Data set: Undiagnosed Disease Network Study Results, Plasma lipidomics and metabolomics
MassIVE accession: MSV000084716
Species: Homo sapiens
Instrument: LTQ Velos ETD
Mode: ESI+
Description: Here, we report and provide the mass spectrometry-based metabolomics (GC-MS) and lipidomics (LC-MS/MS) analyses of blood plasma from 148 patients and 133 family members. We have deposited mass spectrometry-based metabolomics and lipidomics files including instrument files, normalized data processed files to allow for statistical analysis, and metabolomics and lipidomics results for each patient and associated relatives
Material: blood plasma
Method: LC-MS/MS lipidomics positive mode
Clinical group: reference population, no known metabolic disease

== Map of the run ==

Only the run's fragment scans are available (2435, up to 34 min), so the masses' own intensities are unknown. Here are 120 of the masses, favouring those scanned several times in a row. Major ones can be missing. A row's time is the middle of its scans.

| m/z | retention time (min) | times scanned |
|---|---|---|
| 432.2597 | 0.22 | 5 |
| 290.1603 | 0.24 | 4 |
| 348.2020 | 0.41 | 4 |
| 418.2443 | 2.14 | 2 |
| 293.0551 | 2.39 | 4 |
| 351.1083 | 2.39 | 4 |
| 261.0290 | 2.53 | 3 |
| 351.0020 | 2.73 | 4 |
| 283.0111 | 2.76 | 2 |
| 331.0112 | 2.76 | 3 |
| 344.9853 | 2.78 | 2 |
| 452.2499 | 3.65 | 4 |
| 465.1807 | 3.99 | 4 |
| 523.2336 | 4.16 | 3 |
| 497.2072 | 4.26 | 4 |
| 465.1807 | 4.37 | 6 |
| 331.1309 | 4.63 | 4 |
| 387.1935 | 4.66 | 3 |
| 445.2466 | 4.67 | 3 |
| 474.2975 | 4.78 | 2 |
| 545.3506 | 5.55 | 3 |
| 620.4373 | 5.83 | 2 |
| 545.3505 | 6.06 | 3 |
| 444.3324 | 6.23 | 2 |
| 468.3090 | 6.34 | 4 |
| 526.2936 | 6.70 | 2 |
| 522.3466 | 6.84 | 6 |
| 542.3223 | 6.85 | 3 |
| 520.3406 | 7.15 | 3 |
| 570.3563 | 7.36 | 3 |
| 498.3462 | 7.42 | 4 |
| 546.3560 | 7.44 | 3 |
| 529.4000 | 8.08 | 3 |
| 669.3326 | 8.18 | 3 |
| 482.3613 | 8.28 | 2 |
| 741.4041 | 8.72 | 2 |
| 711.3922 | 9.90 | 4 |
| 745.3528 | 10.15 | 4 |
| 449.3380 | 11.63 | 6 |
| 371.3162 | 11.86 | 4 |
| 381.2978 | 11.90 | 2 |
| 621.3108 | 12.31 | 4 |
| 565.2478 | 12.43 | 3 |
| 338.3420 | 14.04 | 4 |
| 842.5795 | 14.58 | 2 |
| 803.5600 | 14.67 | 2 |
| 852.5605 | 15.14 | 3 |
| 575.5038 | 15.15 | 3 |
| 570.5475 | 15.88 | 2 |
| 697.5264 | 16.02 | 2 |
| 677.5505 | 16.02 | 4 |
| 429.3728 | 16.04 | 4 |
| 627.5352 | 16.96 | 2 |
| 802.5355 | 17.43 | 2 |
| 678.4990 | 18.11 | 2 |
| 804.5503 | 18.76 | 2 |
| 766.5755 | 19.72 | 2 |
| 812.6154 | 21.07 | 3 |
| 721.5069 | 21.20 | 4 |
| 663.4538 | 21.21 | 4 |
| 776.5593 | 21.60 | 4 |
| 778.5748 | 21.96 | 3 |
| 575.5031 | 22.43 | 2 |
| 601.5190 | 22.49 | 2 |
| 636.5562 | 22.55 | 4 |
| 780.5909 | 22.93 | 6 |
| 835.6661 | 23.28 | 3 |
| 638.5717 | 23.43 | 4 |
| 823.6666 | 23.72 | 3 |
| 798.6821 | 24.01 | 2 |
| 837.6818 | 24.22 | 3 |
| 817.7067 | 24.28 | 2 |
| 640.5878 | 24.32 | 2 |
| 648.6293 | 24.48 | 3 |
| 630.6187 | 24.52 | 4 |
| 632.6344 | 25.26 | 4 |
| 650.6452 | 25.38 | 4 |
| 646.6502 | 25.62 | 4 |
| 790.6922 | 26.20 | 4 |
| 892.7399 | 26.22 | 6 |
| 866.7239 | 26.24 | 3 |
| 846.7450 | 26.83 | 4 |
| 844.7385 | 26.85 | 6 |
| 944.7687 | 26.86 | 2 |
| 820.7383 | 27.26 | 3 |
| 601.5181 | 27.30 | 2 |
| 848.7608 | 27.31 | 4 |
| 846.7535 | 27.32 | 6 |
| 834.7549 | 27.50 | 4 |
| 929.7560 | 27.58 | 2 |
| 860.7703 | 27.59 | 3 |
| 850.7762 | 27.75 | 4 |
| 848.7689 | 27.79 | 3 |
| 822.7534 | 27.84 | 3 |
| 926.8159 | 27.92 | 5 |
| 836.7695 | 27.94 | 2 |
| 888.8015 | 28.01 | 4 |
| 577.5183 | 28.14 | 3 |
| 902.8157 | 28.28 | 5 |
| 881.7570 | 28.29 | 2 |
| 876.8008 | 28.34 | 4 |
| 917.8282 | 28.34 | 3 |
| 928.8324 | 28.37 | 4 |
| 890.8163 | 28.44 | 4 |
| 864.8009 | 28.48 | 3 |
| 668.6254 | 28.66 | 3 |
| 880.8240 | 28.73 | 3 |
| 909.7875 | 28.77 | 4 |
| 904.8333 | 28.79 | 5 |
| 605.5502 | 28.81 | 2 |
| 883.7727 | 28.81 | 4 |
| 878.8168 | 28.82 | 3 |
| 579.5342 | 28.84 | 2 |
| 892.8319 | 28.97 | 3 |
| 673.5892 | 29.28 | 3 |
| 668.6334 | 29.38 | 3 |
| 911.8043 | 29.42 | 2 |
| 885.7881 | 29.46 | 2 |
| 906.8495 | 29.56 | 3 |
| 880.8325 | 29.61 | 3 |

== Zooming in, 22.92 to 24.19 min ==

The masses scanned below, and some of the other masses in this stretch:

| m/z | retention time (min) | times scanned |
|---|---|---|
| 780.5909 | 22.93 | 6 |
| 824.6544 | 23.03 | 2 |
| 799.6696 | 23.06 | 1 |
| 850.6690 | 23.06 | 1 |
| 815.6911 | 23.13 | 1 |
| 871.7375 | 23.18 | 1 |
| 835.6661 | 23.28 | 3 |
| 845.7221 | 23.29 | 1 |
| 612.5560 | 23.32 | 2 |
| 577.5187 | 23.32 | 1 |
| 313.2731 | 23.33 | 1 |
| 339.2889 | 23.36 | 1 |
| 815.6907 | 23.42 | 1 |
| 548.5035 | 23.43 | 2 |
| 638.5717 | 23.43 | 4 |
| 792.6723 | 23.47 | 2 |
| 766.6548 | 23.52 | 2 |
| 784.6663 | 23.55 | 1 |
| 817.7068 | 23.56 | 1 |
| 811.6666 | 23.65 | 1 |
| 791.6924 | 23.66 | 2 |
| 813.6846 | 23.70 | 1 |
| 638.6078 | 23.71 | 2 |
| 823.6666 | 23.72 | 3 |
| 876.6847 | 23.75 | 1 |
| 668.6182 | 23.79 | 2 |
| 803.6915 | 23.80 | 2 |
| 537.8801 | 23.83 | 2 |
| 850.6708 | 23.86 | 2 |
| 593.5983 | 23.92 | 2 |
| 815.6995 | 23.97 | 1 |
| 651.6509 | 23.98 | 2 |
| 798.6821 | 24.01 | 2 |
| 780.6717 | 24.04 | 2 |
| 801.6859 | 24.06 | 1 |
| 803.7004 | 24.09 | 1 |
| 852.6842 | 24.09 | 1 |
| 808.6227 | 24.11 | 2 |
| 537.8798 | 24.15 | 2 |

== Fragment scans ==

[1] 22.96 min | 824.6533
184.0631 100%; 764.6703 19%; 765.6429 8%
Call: Ion formula probably C48H91NO7P+. A better scan would help confirm this.

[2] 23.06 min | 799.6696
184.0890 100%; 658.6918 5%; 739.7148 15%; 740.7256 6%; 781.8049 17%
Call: Probably SM 41:2;O2, C46H91N2O6P, as [M+H]+. A better scan would help confirm this. Confidence 0.80.

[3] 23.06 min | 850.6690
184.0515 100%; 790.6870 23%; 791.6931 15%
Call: Likely formula C50H92NO7P ([M+H]+, ion C50H93NO7P+). A better scan would help confirm this. Confidence 0.74.

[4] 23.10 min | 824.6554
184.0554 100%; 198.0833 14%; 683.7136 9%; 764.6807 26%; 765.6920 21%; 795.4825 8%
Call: Ion formula probably C48H91NO7P+. A better scan would help confirm this. Some main peaks are unassigned, so the spectrum may be mixed.

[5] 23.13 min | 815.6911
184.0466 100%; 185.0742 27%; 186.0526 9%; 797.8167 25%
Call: Ion formula probably C47H94N2O6P+. What was isolated is the M+2 isotope of that ion.

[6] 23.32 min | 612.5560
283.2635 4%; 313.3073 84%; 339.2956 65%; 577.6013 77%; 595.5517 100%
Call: Ion formula probably C37H74NO5+. A better scan would help confirm this.

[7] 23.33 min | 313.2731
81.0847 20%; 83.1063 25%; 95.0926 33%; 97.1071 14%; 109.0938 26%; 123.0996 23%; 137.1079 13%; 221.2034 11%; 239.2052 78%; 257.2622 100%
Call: The ion is C19H37O3+. A better scan would help confirm this.

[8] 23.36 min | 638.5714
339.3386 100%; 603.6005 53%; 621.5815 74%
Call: Ion formula probably C39H76NO5+. A better scan would help confirm this. Some main peaks are unassigned, so the spectrum may be mixed.

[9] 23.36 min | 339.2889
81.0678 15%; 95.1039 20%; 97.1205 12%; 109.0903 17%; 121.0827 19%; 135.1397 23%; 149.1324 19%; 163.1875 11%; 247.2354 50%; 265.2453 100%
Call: The ion is C21H39O3+. A better scan would help confirm this.

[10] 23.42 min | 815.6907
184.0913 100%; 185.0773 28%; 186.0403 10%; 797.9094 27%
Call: Ion formula probably C47H94N2O6P+. What was isolated is the M+2 isotope of that ion.

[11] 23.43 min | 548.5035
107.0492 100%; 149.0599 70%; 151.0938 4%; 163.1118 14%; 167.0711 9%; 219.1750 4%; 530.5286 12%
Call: Likely Irganox 1076, CCCCCCCCCCCCCCCCCCOC(=O)CCc1cc(C(C)(C)C)c(O)c(C(C)(C)C)c1 or a close isomer (C35H62O3, [M+NH4]+). Confidence 0.80. Class: Fatty Acyls.

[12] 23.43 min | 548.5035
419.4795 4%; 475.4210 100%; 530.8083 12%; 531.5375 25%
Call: The ion is C35H66NO3+. A better scan would help confirm this. Some main peaks are unassigned, so the spectrum may be mixed.

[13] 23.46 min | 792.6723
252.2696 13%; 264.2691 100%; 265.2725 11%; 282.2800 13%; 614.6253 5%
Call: Probably HexCer 42:2;O2, C48H91NO8, as [M+H-H2O]+. Confidence 0.81.

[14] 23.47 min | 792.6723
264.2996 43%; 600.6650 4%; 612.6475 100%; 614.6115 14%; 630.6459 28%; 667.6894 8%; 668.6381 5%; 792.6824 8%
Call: Probably HexCer 42:2;O2, C48H91NO8, as [M+H-H2O]+. Confidence 0.79.

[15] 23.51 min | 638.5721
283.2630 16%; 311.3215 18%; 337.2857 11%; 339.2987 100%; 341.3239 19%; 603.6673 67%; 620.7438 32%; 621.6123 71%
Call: Ion formula probably C39H76NO5+. Some main peaks are unassigned, so the spectrum may be mixed.

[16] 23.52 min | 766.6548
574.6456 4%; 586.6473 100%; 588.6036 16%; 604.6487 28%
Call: The ion is C46H88NO7+. A better scan would help confirm this.

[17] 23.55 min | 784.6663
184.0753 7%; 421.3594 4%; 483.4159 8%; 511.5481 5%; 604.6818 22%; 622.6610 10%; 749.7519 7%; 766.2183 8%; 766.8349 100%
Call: Ion formula probably C46H90NO8+. A better scan would help confirm this. Some main peaks are unassigned, so the spectrum may be mixed.

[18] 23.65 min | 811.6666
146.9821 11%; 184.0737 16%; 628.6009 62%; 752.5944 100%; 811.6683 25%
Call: Probably SM 40:0;O2, C45H93N2O6P, as [M+Na]+. Confidence 0.77.

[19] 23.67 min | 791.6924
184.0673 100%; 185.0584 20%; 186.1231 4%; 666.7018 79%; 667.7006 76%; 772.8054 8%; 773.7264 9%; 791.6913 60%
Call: Ion formula probably C45H94N2O6P+. What was isolated is the M+2 isotope of that ion. Confidence 0.56.

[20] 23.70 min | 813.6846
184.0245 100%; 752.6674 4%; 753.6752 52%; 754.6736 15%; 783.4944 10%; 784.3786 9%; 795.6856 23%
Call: Ion formula probably C47H94N2O6P+. A better scan would help confirm this.

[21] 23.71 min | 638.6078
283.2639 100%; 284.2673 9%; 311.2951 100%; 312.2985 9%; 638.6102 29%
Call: Ion formula probably C40H80NO4+. Confidence 0.84.

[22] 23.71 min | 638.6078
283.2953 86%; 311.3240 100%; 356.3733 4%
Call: Ion formula probably C40H80NO4+. A better scan would help confirm this. Some main peaks are unassigned, so the spectrum may be mixed.

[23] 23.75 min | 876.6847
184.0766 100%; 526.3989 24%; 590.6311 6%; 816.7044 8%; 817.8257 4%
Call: Probably PC O-44:6, C52H94NO7P, as [M+H]+. Confidence 0.80.

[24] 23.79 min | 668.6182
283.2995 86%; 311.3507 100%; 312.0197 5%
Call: The ion is C41H82NO5+. A better scan would help confirm this.

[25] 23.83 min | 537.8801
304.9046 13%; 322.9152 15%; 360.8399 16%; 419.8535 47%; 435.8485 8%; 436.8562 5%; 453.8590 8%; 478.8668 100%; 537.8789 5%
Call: Reads as inorganic or metal-containing ion. Confidence 0.80.

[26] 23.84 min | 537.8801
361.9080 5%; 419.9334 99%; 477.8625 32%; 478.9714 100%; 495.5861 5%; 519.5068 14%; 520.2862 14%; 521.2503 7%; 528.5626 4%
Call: Reads as inorganic or metal-containing ion. Confidence 0.80.

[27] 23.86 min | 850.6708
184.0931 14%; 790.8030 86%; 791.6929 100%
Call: Ion formula probably C50H93NO7P+. A better scan would help confirm this.

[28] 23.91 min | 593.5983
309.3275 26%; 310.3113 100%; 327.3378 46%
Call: Likely CCCCCCCCCCCCCCCCCC(=O)NCCNC(=O)CCCCCCCCCCCCCCCCC or a close isomer (C38H76N2O2, [M+H]+). Confidence 0.75. Class: Fatty Acyls.

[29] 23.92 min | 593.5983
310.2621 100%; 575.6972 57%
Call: Ion formula probably C38H77N2O2+.

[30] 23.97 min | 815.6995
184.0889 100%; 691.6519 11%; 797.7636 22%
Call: Probably SM 42:1;O2, C47H95N2O6P, as [M+H]+. Confidence 0.79.

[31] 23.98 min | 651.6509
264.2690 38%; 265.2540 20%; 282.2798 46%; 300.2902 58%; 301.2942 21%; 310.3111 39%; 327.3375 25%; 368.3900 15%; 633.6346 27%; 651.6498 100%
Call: Reads as inorganic or metal-containing ion. A better scan would help confirm this. Confidence 0.78.

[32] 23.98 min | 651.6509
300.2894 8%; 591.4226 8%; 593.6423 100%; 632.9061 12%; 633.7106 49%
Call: Reads as inorganic or metal-containing ion. A better scan would help confirm this. Confidence 0.78.

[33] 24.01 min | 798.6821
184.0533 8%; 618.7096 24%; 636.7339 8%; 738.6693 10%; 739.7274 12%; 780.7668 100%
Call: The ion is C47H92NO8+. A better scan would help confirm this.

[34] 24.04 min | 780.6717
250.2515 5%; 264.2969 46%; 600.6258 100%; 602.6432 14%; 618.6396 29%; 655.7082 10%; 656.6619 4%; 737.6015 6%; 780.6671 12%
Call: The ion is C47H90NO7+. A better scan would help confirm this.

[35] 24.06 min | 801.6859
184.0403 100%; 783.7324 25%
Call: Ion formula probably C46H94N2O6P+. A better scan would help confirm this.

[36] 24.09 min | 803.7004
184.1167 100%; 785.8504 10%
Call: Ion formula probably C46H96N2O6P+. Some main peaks are unassigned, so the spectrum may be mixed.

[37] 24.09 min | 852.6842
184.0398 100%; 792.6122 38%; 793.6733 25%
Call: Probably PC O-42:4, C50H94NO7P, as [M+H]+. A better scan would help confirm this. Confidence 0.84.

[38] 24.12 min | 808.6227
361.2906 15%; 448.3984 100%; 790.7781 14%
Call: The ion is C47H87NO7P+. A better scan would help confirm this.

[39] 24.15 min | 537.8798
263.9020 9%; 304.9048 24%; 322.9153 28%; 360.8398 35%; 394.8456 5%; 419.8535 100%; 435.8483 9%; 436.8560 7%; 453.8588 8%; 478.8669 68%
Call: Reads as inorganic or metal-containing ion. Confidence 0.80.

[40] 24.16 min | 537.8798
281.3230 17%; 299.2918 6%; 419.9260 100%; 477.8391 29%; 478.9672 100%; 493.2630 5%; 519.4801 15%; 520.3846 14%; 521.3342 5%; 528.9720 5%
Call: Reads as inorganic or metal-containing ion. A better scan would help confirm this. Confidence 0.78.

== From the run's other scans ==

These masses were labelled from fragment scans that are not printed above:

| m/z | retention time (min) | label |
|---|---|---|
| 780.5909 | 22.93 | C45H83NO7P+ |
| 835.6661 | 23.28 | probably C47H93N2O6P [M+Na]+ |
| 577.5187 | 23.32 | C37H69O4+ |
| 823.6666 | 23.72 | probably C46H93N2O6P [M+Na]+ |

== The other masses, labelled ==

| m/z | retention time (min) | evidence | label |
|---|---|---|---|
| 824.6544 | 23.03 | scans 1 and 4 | tentatively C48H91NO7P+ |
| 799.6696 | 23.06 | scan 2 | likely SM 41:2;O2, C46H91N2O6P [M+H]+ |
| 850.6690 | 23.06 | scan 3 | probably C50H92NO7P [M+H]+ |
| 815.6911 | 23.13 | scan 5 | perhaps an isotope peak of C47H94N2O6P+ |
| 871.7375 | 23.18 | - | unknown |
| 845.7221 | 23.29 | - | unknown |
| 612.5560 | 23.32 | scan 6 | tentatively C37H74NO5+ |
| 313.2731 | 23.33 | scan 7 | probably C19H37O3+ |
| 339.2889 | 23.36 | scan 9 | probably C21H39O3+ |
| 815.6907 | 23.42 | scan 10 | perhaps an isotope peak of C47H94N2O6P+ |
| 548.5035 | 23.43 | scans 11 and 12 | likely Irganox 1076 or an isomer, C35H62O3 [M+NH4]+, usually a lab contaminant |
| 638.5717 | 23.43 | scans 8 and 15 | tentatively C39H76NO5+ (the spectrum may be mixed) |
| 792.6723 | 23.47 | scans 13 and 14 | likely HexCer 42:2;O2, C48H91NO8 [M+H-H2O]+ |
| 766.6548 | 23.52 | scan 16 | probably C46H88NO7+ |
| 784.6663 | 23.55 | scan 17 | tentatively C46H90NO8+ (the spectrum may be mixed) |
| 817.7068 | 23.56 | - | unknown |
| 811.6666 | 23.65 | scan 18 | likely SM 40:0;O2, C45H93N2O6P [M+Na]+ |
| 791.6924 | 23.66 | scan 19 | perhaps an isotope peak of C45H94N2O6P+ |
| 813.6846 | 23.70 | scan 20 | tentatively C47H94N2O6P+ |
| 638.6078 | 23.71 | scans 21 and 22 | tentatively C40H80NO4+ |
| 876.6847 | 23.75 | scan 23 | likely PC O-44:6, C52H94NO7P [M+H]+ |
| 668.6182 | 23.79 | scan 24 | probably C41H82NO5+ |
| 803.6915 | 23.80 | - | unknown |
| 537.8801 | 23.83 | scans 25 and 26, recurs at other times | probably an inorganic or metal-containing ion (perhaps background, or a peak's tail) |
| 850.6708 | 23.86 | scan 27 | tentatively C50H93NO7P+ |
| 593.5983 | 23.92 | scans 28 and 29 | likely CCCCCCCCCCCCCCCCCC(=O)NCCNC(=O)CCCCCCCCCCCCCCCCC or an isomer, C38H76N2O2 [M+H]+, usually a lab contaminant |
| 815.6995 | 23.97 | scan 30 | likely SM 42:1;O2, C47H95N2O6P [M+H]+ |
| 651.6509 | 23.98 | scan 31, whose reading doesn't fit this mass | unknown |
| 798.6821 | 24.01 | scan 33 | probably C47H92NO8+ |
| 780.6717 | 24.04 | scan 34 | probably C47H90NO7+ |
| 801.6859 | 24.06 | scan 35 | tentatively C46H94N2O6P+ |
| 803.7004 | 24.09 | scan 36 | tentatively C46H96N2O6P+ (the spectrum may be mixed) |
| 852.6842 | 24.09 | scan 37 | likely PC O-42:4, C50H94NO7P [M+H]+ |
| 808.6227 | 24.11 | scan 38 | probably C47H87NO7P+ |
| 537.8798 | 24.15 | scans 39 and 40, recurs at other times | probably an inorganic or metal-containing ion (perhaps background, or a peak's tail) |